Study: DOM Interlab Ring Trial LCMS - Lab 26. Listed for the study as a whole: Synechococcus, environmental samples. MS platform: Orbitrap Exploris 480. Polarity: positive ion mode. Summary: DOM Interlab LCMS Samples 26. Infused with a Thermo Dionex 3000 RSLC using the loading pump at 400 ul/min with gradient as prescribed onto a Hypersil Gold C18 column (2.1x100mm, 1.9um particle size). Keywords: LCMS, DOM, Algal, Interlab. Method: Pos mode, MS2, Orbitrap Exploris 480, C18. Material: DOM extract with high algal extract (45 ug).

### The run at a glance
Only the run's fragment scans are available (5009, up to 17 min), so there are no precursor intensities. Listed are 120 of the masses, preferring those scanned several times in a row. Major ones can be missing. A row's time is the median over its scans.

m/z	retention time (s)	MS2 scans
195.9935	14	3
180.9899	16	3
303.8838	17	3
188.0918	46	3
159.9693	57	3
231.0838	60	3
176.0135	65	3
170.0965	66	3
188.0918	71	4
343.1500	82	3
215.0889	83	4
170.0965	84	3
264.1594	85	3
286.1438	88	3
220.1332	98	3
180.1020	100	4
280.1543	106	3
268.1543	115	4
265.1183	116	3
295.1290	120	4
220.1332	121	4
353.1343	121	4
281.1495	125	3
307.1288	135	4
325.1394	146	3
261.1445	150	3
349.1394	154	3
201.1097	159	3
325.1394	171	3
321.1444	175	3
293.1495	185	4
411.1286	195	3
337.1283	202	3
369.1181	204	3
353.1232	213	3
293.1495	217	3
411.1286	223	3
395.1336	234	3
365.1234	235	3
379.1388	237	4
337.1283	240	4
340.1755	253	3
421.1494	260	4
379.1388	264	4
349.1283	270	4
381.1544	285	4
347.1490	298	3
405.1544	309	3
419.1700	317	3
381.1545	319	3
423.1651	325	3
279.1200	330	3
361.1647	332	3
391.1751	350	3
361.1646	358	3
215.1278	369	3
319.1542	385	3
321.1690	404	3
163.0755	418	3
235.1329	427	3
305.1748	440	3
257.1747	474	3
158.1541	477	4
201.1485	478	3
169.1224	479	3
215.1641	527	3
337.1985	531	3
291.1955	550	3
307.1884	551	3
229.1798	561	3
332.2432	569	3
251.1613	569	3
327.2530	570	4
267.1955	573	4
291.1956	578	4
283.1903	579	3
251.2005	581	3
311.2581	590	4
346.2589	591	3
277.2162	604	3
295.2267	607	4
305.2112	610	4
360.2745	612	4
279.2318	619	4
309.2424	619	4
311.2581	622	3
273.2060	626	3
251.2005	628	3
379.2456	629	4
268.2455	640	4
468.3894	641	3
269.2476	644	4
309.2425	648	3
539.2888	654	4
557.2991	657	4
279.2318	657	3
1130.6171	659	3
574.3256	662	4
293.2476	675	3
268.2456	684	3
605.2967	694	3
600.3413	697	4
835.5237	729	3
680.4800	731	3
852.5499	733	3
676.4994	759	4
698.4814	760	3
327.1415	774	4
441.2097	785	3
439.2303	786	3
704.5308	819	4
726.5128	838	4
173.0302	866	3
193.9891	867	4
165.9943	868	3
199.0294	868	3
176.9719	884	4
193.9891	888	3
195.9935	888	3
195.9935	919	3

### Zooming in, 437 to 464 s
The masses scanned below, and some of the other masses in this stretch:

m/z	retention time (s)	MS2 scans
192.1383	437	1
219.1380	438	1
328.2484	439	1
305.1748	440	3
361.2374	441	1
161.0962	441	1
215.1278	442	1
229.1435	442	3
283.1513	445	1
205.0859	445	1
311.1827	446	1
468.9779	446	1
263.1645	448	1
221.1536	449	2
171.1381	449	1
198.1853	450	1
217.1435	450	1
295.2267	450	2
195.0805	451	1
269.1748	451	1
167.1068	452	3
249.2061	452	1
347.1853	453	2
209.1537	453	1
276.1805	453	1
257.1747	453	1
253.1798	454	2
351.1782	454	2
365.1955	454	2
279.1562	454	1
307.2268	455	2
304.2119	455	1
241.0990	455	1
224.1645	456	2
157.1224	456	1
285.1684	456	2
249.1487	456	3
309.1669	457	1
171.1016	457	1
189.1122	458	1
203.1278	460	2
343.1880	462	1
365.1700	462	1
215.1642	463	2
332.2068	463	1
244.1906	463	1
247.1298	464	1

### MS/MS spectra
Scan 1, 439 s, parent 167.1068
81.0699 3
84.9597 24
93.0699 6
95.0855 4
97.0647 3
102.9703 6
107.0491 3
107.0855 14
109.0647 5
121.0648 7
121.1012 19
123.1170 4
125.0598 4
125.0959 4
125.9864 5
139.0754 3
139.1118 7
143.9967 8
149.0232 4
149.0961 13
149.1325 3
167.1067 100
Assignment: Composition C10H15O2+; not identified further. (p = 1.00).
Assigned peaks:
- 81.0699 = C6H9+ (C4H6O2 lost)
- 93.0699 = C7H9+ (C3H6O2 lost)
- 95.0855 = C7H11+ (C3H4O2 lost)
- 97.0647 = C6H9O+ (C4H6O lost)
- 107.0491 = C7H7O+ (C3H8O lost)
- 107.0855 = C8H11+ (C2H4O2 lost)
- 109.0647 = C7H9O+ (C3H6O lost)
- 121.0648 = C8H9O+ (C2H6O lost)
- 123.1170 = C9H15+ (CO2 lost)
- 125.0598 = C7H9O2+ (C3H6 lost)
- 125.0959 = C8H13O+ (C2H2O lost)
- 139.0754 = C8H11O2+ (C2H4 lost)
- 139.1118 = C9H15O+ (CO lost)
- 149.0961 = C10H13O+ (H2O lost)
- 167.1067 = C10H15O2+ precursor

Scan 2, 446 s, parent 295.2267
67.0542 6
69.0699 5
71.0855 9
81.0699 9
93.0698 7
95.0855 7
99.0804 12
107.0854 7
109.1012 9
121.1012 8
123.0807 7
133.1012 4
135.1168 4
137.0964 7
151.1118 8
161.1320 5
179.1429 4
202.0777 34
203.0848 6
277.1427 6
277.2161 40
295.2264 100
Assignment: Ion C18H31O3+, likely [M+H]+ of C18H30O3; structure open. (p = 0.88).
Assigned peaks:
- 67.0542 = C5H7+
- 69.0699 = C5H9+
- 71.0855 = C5H11+
- 81.0699 = C6H9+
- 93.0698 = C7H9+
- 95.0855 = C7H11+
- 99.0804 = C6H11O+
- 107.0854 = C8H11+
- 109.1012 = C8H13+
- 133.1012 = C10H13+
- 135.1168 = C10H15+
- 137.0964 = C9H13O+
- 151.1118 = C10H15O+
- 161.1320 = C12H17+
- 179.1429 = C12H19O+
- 277.2161 = C18H29O2+ (H2O lost)
- 295.2264 = C18H31O3+ precursor

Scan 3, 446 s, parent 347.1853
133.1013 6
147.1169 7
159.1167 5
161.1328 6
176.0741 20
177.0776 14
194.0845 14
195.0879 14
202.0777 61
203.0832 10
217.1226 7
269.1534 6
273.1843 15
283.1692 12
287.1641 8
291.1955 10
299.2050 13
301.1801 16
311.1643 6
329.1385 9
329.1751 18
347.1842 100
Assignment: Composition C20H27O5+; not identified further.

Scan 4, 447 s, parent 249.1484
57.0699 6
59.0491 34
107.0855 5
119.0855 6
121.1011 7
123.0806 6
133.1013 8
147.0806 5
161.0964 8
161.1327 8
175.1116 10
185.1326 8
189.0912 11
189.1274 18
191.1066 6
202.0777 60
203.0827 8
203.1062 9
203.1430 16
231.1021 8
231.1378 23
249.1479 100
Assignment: Ion C15H21O3+, likely [M+H]+ of C15H20O3; structure open. (p = 0.86).
Assigned peaks:
- 57.0699 = C4H9+
- 59.0491 = C3H7O+
- 107.0855 = C8H11+
- 119.0855 = C9H11+
- 133.1013 = C10H13+
- 147.0806 = C10H11O+
- 161.0964 = C11H13O+ (C4H8O2 lost)
- 161.1327 = C12H17+ (C3H4O3 lost)
- 175.1116 = C12H15O+ (C3H6O2 lost)
- 185.1326 = C14H17+ (CH2O2 + H2O lost)
- 189.0912 = C12H13O2+ (C3H8O lost)
- 189.1274 = C13H17O+ (C2H4O2 lost)
- 191.1066 = C12H15O2+ (C3H6O lost)
- 203.1062 = C13H15O2+ (C2H6O lost)
- 203.1430 = C14H19O+ (CH2O2 lost)
- 231.1378 = C15H19O2+ (H2O lost)
- 249.1479 = C15H21O3+ precursor

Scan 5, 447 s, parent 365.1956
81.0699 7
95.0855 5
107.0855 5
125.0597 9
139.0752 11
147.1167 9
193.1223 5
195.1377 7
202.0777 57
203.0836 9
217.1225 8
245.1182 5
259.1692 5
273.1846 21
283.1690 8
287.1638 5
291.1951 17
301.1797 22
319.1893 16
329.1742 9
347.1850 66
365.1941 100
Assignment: Ion C20H29O6+, likely [M+H]+ of C20H28O6; structure open. (p = 0.91).
Assigned peaks:
- 81.0699 = C6H9+
- 95.0855 = C7H11+
- 107.0855 = C8H11+
- 125.0597 = C7H9O2+
- 139.0752 = C8H11O2+
- 147.1167 = C11H15+
- 193.1223 = C12H17O2+
- 195.1377 = C12H19O2+
- 217.1225 = C14H17O2+
- 245.1182 = C15H17O3+
- 259.1692 = C17H23O2+
- 273.1846 = C18H25O2+ (C2H4O4 lost)
- 283.1690 = C19H23O2+
- 287.1638 = C18H23O3+ (C2H6O3 lost)
- 291.1951 = C18H27O3+ (C2H2O3 lost)
- 301.1797 = C19H25O3+ (CH2O2 + H2O lost)
- 329.1742 = C20H25O4+ (2 H2O lost)
- 347.1850 = C20H27O5+ (H2O lost)
- 365.1941 = C20H29O6+ precursor

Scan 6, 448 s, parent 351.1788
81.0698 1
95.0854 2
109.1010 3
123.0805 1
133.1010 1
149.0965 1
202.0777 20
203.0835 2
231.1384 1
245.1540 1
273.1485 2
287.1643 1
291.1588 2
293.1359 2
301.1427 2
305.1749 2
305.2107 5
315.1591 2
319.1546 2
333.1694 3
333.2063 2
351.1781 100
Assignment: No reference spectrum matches. No formula scored well. Fragments with one fitting formula: 149.0965 C10H13O+, 133.1010 C10H13+, 109.1010 C8H13+, 95.0854 C7H11+, 81.0698 C6H9+.

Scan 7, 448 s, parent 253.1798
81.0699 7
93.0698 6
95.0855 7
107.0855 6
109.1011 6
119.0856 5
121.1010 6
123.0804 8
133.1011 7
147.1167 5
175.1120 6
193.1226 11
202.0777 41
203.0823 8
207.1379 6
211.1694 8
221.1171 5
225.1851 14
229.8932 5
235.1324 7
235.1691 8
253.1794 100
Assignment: Ion C15H25O3+, likely [M+H]+ of C15H24O3; structure open. (p = 0.89).
Assigned peaks:
- 81.0699 = C6H9+
- 93.0698 = C7H9+
- 95.0855 = C7H11+
- 107.0855 = C8H11+
- 109.1011 = C8H13+
- 119.0856 = C9H11+
- 133.1011 = C10H13+
- 147.1167 = C11H15+
- 175.1120 = C12H15O+
- 193.1226 = C12H17O2+ (C3H8O lost)
- 207.1379 = C13H19O2+ (C2H6O lost)
- 211.1694 = C13H23O2+ (C2H2O lost)
- 225.1851 = C14H25O2+ (CO lost)
- 235.1691 = C15H23O2+ (H2O lost)
- 253.1794 = C15H25O3+ precursor

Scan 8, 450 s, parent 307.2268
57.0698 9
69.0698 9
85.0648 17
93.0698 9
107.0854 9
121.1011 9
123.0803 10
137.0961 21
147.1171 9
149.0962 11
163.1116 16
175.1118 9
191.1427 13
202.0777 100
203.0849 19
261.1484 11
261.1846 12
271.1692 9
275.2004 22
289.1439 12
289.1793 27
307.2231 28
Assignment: Ion formula probably C19H31O3+.

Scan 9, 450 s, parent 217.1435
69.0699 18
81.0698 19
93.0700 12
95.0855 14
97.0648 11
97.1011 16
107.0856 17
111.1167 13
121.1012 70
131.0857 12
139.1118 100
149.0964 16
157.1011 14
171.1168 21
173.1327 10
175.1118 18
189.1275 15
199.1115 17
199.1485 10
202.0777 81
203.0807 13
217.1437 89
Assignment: [M+H]+ of C11H20O4; a weak lead is 10-Methoxy-10-oxodecanoic acid, COC(=O)CCCCCCCCC(=O)O or something close to it. (p = 0.66).
Assigned peaks:
- 69.0699 = C5H9+
- 81.0698 = C6H9+
- 93.0700 = C7H9+
- 95.0855 = C7H11+
- 97.0648 = C6H9O+
- 97.1011 = C7H13+
- 107.0856 = C8H11+
- 111.1167 = C8H15+
- 131.0857 = C10H11+
- 139.1118 = C9H15O+ (C2H6O3 lost)
- 149.0964 = C10H13O+
- 217.1437 = C11H21O4+ precursor
Ranked candidates for C11H20O4 [M+H]+:
- 10-Methoxy-10-oxodecanoic acid, COC(=O)CCCCCCCCC(=O)O 28%
- Undecanedioic acid, O=C(O)CCCCCCCCCC(=O)O 5%
- other 67%

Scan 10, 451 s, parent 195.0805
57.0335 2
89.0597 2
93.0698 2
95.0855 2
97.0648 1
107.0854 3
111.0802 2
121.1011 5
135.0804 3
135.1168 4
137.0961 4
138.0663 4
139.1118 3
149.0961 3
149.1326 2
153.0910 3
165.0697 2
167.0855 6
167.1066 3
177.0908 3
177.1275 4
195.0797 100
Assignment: Ion formula probably C14H11O+.

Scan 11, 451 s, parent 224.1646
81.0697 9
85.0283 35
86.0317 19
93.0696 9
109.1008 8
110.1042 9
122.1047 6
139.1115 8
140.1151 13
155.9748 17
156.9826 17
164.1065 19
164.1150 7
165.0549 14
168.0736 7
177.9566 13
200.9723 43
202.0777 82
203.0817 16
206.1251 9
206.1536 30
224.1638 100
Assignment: Ion formula probably C13H22NO2+.

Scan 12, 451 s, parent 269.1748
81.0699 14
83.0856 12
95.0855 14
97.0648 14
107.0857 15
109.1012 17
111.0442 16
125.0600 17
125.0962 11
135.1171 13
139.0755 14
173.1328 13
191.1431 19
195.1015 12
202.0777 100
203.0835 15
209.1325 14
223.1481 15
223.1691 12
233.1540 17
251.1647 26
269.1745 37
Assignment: Ion C15H25O4+, likely [M+H]+ of C15H24O4; structure open. (p = 0.87).
Assigned peaks:
- 81.0699 = C6H9+
- 83.0856 = C6H11+
- 95.0855 = C7H11+
- 97.0648 = C6H9O+
- 107.0857 = C8H11+
- 109.1012 = C8H13+
- 111.0442 = C6H7O2+
- 125.0600 = C7H9O2+
- 125.0962 = C8H13O+
- 135.1171 = C10H15+
- 139.0755 = C8H11O2+
- 173.1328 = C13H17+
- 191.1431 = C13H19O+ (C2H6O3 lost)
- 195.1015 = C11H15O3+ (C4H10O lost)
- 223.1691 = C14H23O2+ (CH2O2 lost)
- 233.1540 = C15H21O2+ (2 H2O lost)
- 251.1647 = C15H23O3+ (H2O lost)
- 269.1745 = C15H25O4+ precursor

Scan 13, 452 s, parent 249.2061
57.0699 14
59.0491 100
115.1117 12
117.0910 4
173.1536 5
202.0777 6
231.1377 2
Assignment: Ion C13H29O4+, likely [M+H]+ of C13H28O4; structure open. (p = 0.99). Class: Organooxygen compounds.
Assigned peaks:
- 57.0699 = C4H9+
- 59.0491 = C3H7O+
- 115.1117 = C7H15O+
- 117.0910 = C6H13O2+
- 173.1536 = C10H21O2+ (C3H8O2 lost)
Ranked candidates for C13H28O4 [M+H]+:
- Tri(propylene glycol) butyl ether, CCCCOCC(C)OCC(C)OCC(C)O 11%
- 2-[2-(2-butoxypropoxy)propoxy]propan-1-ol, CCCCOC(C)COC(C)COC(C)CO 4%
- 3-[3-(3-butoxypropoxy)propoxy]propan-1-ol, CCCCOCCCOCCCOCCCO 3%
- other 82%

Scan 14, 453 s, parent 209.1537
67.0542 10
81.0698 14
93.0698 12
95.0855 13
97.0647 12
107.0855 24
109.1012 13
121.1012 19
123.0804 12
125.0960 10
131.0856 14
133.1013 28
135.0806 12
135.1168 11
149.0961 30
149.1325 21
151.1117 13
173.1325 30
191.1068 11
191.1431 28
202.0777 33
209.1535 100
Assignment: Composition C13H21O2+; not identified further. (p = 1.00).
Assigned peaks:
- 67.0542 = C5H7+
- 81.0698 = C6H9+
- 93.0698 = C7H9+
- 95.0855 = C7H11+
- 97.0647 = C6H9O+
- 107.0855 = C8H11+
- 109.1012 = C8H13+
- 125.0960 = C8H13O+ (C5H8O lost)
- 131.0856 = C10H11+
- 133.1013 = C10H13+ (C3H8O2 lost)
- 135.0806 = C9H11O+ (C4H10O lost)
- 135.1168 = C10H15+ (C3H6O2 lost)
- 149.0961 = C10H13O+ (C3H8O lost)
- 149.1325 = C11H17+ (C2H4O2 lost)
- 151.1117 = C10H15O+ (C3H6O lost)
- 173.1325 = C13H17+ (2 H2O lost)
- 191.1431 = C13H19O+ (H2O lost)
- 209.1535 = C13H21O2+ precursor

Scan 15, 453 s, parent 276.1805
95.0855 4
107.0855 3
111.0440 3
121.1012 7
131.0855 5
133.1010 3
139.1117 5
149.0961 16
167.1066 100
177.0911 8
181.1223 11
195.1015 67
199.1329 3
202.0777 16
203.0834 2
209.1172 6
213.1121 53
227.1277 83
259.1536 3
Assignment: Composition C13H26NO5+; not identified further. (p = 1.00).
Assigned peaks:
- 131.0855 = C10H11+
- 139.1117 = C9H15O+
- 149.0961 = C10H13O+
- 167.1066 = C10H15O2+
- 177.0911 = C11H13O2+
- 181.1223 = C11H17O2+
- 195.1015 = C11H15O3+
- 209.1172 = C12H17O3+
- 213.1121 = C11H17O4+
- 227.1277 = C12H19O4+

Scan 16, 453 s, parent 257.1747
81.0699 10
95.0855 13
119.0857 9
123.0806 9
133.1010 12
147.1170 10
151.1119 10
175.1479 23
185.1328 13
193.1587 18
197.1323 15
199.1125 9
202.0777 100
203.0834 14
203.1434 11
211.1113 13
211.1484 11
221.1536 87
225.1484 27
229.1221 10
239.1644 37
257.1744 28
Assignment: Ion C14H25O4+, likely [M+H]+ of C14H24O4; structure open. (p = 0.88).
Assigned peaks:
- 81.0699 = C6H9+
- 95.0855 = C7H11+
- 119.0857 = C9H11+
- 133.1010 = C10H13+
- 147.1170 = C11H15+
- 151.1119 = C10H15O+
- 175.1479 = C13H19+
- 185.1328 = C14H17+
- 193.1587 = C13H21O+ (CH2O2 + H2O lost)
- 203.1434 = C14H19O+ (3 H2O lost)
- 221.1536 = C14H21O2+ (2 H2O lost)
- 225.1484 = C13H21O3+ (CH4O lost)
- 239.1644 = C14H23O3+ (H2O lost)
- 257.1744 = C14H25O4+ precursor

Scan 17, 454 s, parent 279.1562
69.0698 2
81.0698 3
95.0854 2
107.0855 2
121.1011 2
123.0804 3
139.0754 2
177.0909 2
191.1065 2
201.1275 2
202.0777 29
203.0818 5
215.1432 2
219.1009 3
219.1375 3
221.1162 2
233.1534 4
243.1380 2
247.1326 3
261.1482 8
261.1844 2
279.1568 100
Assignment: Ion formula probably C14H24NaO4+. This ion alone may not settle the call.

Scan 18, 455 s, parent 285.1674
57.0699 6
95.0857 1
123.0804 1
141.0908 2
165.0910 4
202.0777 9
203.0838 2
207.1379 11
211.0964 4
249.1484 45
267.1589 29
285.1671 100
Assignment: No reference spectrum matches. No formula scored well. Fragments with one fitting formula: 57.0699 C4H9+.

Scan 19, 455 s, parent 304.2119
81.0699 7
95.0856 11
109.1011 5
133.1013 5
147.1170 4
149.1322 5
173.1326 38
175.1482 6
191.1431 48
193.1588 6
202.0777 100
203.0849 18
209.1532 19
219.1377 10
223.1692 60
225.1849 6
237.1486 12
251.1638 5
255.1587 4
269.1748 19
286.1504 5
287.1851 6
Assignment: Ion formula probably C15H30NO5+. This spectrum alone may not be enough to confirm it. (p = 0.69).
Assigned peaks:
- 81.0699 = C6H9+
- 95.0856 = C7H11+
- 109.1011 = C8H13+
- 133.1013 = C10H13+
- 147.1170 = C11H15+
- 149.1322 = C11H17+
- 173.1326 = C13H17+
- 175.1482 = C13H19+
- 191.1431 = C13H19O+
- 193.1588 = C13H21O+
- 209.1532 = C13H21O2+
- 219.1377 = C14H19O2+
- 223.1692 = C14H23O2+
- 225.1849 = C14H25O2+ (CH5NO3 lost)
- 237.1486 = C14H21O3+
- 251.1638 = C15H23O3+ (2 H2O + NH3 lost)
- 255.1587 = C14H23O4+
- 269.1748 = C15H25O4+ (H2O + NH3 lost)
- 287.1851 = C15H27O5+ (NH3 lost)

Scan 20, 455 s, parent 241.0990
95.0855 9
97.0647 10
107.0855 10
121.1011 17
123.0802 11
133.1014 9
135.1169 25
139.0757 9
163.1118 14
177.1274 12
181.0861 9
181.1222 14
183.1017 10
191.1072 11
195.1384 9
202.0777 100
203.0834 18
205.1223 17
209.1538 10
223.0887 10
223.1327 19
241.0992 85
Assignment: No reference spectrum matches. No formula scored well. Losses from the precursor: HCl to 205.1223. Fragments with one fitting formula: 163.1118 C11H15O+, 139.0757 C8H11O2+, 135.1169 C10H15+, 133.1014 C10H13+, 107.0855 C8H11+, 97.0647 C6H9O+, 95.0855 C7H11+.

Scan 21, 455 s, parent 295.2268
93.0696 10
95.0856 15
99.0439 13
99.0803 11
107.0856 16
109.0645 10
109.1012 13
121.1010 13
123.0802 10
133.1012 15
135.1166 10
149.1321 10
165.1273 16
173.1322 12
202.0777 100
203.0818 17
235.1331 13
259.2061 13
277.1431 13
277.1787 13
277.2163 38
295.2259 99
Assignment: Ion C18H31O3+, likely [M+H]+ of C18H30O3; structure open. (p = 0.87).
Assigned peaks:
- 93.0696 = C7H9+
- 95.0856 = C7H11+
- 99.0439 = C5H7O2+
- 99.0803 = C6H11O+
- 107.0856 = C8H11+
- 109.0645 = C7H9O+
- 109.1012 = C8H13+
- 133.1012 = C10H13+
- 135.1166 = C10H15+
- 149.1321 = C11H17+
- 165.1273 = C11H17O+
- 259.2061 = C18H27O+ (2 H2O lost)
- 277.2163 = C18H29O2+ (H2O lost)
- 295.2259 = C18H31O3+ precursor

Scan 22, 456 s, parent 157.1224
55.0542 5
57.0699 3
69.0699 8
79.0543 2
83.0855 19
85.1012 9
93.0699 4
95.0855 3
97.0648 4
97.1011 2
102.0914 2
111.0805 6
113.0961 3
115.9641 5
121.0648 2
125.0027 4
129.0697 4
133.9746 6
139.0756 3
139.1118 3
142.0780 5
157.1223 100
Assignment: Composition C9H17O2+; not identified further. (p = 1.00).
Assigned peaks:
- 55.0542 = C4H7+
- 57.0699 = C4H9+
- 69.0699 = C5H9+ (C4H8O2 lost)
- 79.0543 = C6H7+
- 83.0855 = C6H11+ (C3H6O2 lost)
- 85.1012 = C6H13+ (C3H4O2 lost)
- 93.0699 = C7H9+
- 95.0855 = C7H11+ (C2H6O2 lost)
- 97.0648 = C6H9O+ (C3H8O lost)
- 97.1011 = C7H13+ (C2H4O2 lost)
- 111.0805 = C7H11O+ (C2H6O lost)
- 113.0961 = C7H13O+ (C2H4O lost)
- 139.1118 = C9H15O+ (H2O lost)
- 157.1223 = C9H17O2+ precursor

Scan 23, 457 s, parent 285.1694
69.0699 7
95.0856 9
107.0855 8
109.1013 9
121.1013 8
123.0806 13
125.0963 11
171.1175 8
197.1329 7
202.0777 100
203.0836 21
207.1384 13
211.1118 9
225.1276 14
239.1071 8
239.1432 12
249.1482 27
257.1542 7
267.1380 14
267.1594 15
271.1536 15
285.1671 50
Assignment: Ion formula probably C15H25O5+.

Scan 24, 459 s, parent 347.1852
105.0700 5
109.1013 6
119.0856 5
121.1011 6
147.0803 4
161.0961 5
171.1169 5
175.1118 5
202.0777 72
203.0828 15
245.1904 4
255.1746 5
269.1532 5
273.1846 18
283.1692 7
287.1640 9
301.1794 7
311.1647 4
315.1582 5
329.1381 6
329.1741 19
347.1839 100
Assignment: Ion C20H27O5+, likely [M+H]+ of C20H26O5; structure open.

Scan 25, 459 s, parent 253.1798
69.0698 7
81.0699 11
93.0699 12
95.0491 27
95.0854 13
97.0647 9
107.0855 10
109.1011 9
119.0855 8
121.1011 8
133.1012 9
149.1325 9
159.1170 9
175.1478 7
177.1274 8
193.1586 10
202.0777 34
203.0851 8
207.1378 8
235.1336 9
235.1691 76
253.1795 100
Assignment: Ion C15H25O3+, likely [M+H]+ of C15H24O3; structure open. (p = 0.75).
Assigned peaks:
- 69.0698 = C5H9+
- 81.0699 = C6H9+
- 93.0699 = C7H9+
- 95.0491 = C6H7O+
- 95.0854 = C7H11+
- 97.0647 = C6H9O+
- 107.0855 = C8H11+
- 109.1011 = C8H13+
- 119.0855 = C9H11+
- 133.1012 = C10H13+
- 149.1325 = C11H17+
- 159.1170 = C12H15+
- 175.1478 = C13H19+ (C2H6O3 lost)
- 177.1274 = C12H17O+ (C3H8O2 lost)
- 193.1586 = C13H21O+ (C2H4O2 lost)
- 207.1378 = C13H19O2+ (C2H6O lost)
- 235.1691 = C15H23O2+ (H2O lost)
- 253.1795 = C15H25O3+ precursor

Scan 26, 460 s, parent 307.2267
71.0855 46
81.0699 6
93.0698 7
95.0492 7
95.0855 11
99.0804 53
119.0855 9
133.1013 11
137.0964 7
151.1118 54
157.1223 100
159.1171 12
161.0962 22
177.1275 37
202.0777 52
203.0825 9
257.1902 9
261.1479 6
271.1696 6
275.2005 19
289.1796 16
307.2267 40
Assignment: Composition C19H31O3+; not identified further. (p = 0.96).
Assigned peaks:
- 71.0855 = C5H11+
- 81.0699 = C6H9+
- 93.0698 = C7H9+
- 95.0492 = C6H7O+
- 95.0855 = C7H11+
- 99.0804 = C6H11O+
- 119.0855 = C9H11+
- 133.1013 = C10H13+
- 137.0964 = C9H13O+
- 151.1118 = C10H15O+
- 157.1223 = C9H17O2+
- 159.1171 = C12H15+
- 161.0962 = C11H13O+
- 177.1275 = C12H17O+
- 257.1902 = C18H25O+
- 275.2005 = C18H27O2+ (CH4O lost)
- 307.2267 = C19H31O3+ precursor

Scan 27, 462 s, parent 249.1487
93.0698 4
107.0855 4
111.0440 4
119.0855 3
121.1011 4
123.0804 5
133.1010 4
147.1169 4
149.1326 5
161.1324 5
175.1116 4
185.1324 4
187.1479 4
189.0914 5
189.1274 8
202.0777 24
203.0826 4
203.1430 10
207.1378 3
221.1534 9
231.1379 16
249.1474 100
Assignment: Ion C15H21O3+, likely [M+H]+ of C15H20O3; structure open. (p = 0.83).
Assigned peaks:
- 93.0698 = C7H9+
- 107.0855 = C8H11+
- 111.0440 = C6H7O2+
- 119.0855 = C9H11+
- 133.1010 = C10H13+
- 147.1169 = C11H15+
- 149.1326 = C11H17+
- 161.1324 = C12H17+ (C3H4O3 lost)
- 175.1116 = C12H15O+ (C3H6O2 lost)
- 185.1324 = C14H17+ (CH2O2 + H2O lost)
- 187.1479 = C14H19+ (CH2O3 lost)
- 189.0914 = C12H13O2+ (C3H8O lost)
- 189.1274 = C13H17O+ (C2H4O2 lost)
- 203.1430 = C14H19O+ (CH2O2 lost)
- 207.1378 = C13H19O2+ (C2H2O lost)
- 221.1534 = C14H21O2+ (CO lost)
- 231.1379 = C15H19O2+ (H2O lost)
- 249.1474 = C15H21O3+ precursor

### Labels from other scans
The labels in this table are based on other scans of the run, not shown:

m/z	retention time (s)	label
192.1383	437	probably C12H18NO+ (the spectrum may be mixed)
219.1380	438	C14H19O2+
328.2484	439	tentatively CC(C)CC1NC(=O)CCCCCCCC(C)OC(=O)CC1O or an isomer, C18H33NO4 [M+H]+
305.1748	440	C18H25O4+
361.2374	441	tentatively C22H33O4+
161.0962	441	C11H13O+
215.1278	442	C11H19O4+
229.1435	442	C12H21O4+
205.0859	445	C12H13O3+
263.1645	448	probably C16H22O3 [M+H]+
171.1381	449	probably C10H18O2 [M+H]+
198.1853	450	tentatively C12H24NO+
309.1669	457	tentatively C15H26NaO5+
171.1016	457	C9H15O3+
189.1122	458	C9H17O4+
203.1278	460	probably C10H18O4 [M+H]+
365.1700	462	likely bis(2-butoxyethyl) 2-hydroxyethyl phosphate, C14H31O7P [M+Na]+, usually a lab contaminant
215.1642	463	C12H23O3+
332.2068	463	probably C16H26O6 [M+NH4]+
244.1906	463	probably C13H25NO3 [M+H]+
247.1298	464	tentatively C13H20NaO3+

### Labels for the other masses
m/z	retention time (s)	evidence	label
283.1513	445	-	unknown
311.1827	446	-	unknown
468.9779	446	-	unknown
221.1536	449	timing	probably [M+H-2H2O]+ of the molecule that gives 257.1747 (C14H24O4)
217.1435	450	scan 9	tentatively 10-Methoxy-10-oxodecanoic acid or an isomer, C11H20O4 [M+H]+, usually a lab contaminant
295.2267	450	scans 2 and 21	probably C18H30O3 [M+H]+
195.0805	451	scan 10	tentatively C14H11O+
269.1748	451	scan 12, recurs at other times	probably C15H24O4 [M+H]+ (perhaps background, or a peak's tail)
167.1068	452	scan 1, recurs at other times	C10H15O2+ (perhaps background, or a peak's tail)
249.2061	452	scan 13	probably C13H28O4 [M+H]+
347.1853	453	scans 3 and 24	probably C20H26O5 [M+H]+
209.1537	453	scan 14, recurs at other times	C13H21O2+ (perhaps background, or a peak's tail)
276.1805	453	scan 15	C13H26NO5+
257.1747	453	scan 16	probably C14H24O4 [M+H]+
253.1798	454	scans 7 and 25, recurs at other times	probably C15H24O3 [M+H]+ (perhaps background, or a peak's tail)
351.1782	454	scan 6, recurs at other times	unknown (perhaps background, or a peak's tail)
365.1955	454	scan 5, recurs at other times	probably C20H28O6 [M+H]+ (perhaps background, or a peak's tail)
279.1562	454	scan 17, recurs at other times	tentatively C14H24NaO4+ (perhaps background, or a peak's tail)
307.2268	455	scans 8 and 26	tentatively C19H31O3+
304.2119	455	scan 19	tentatively C15H30NO5+
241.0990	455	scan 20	unknown
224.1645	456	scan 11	tentatively C13H22NO2+
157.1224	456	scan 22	C9H17O2+
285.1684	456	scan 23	tentatively C15H25O5+
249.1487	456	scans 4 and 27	probably C15H20O3 [M+H]+
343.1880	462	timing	probably [M+H]+ of the molecule that gives 365.1700 (likely bis(2-butoxyethyl) 2-hydroxyethyl phosphate), usually a lab contaminant

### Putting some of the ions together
- At 453 s, 2 masses probably come from one molecule, C14H24O4: 257.1747 [M+H]+ and 221.1536 [M+H-2H2O]+.
- At 462 s, 2 masses probably come from one molecule, likely bis(2-butoxyethyl) 2-hydroxyethyl phosphate (C14H31O7P), usually a lab contaminant: 365.1700 [M+Na]+ and 343.1880 [M+H]+.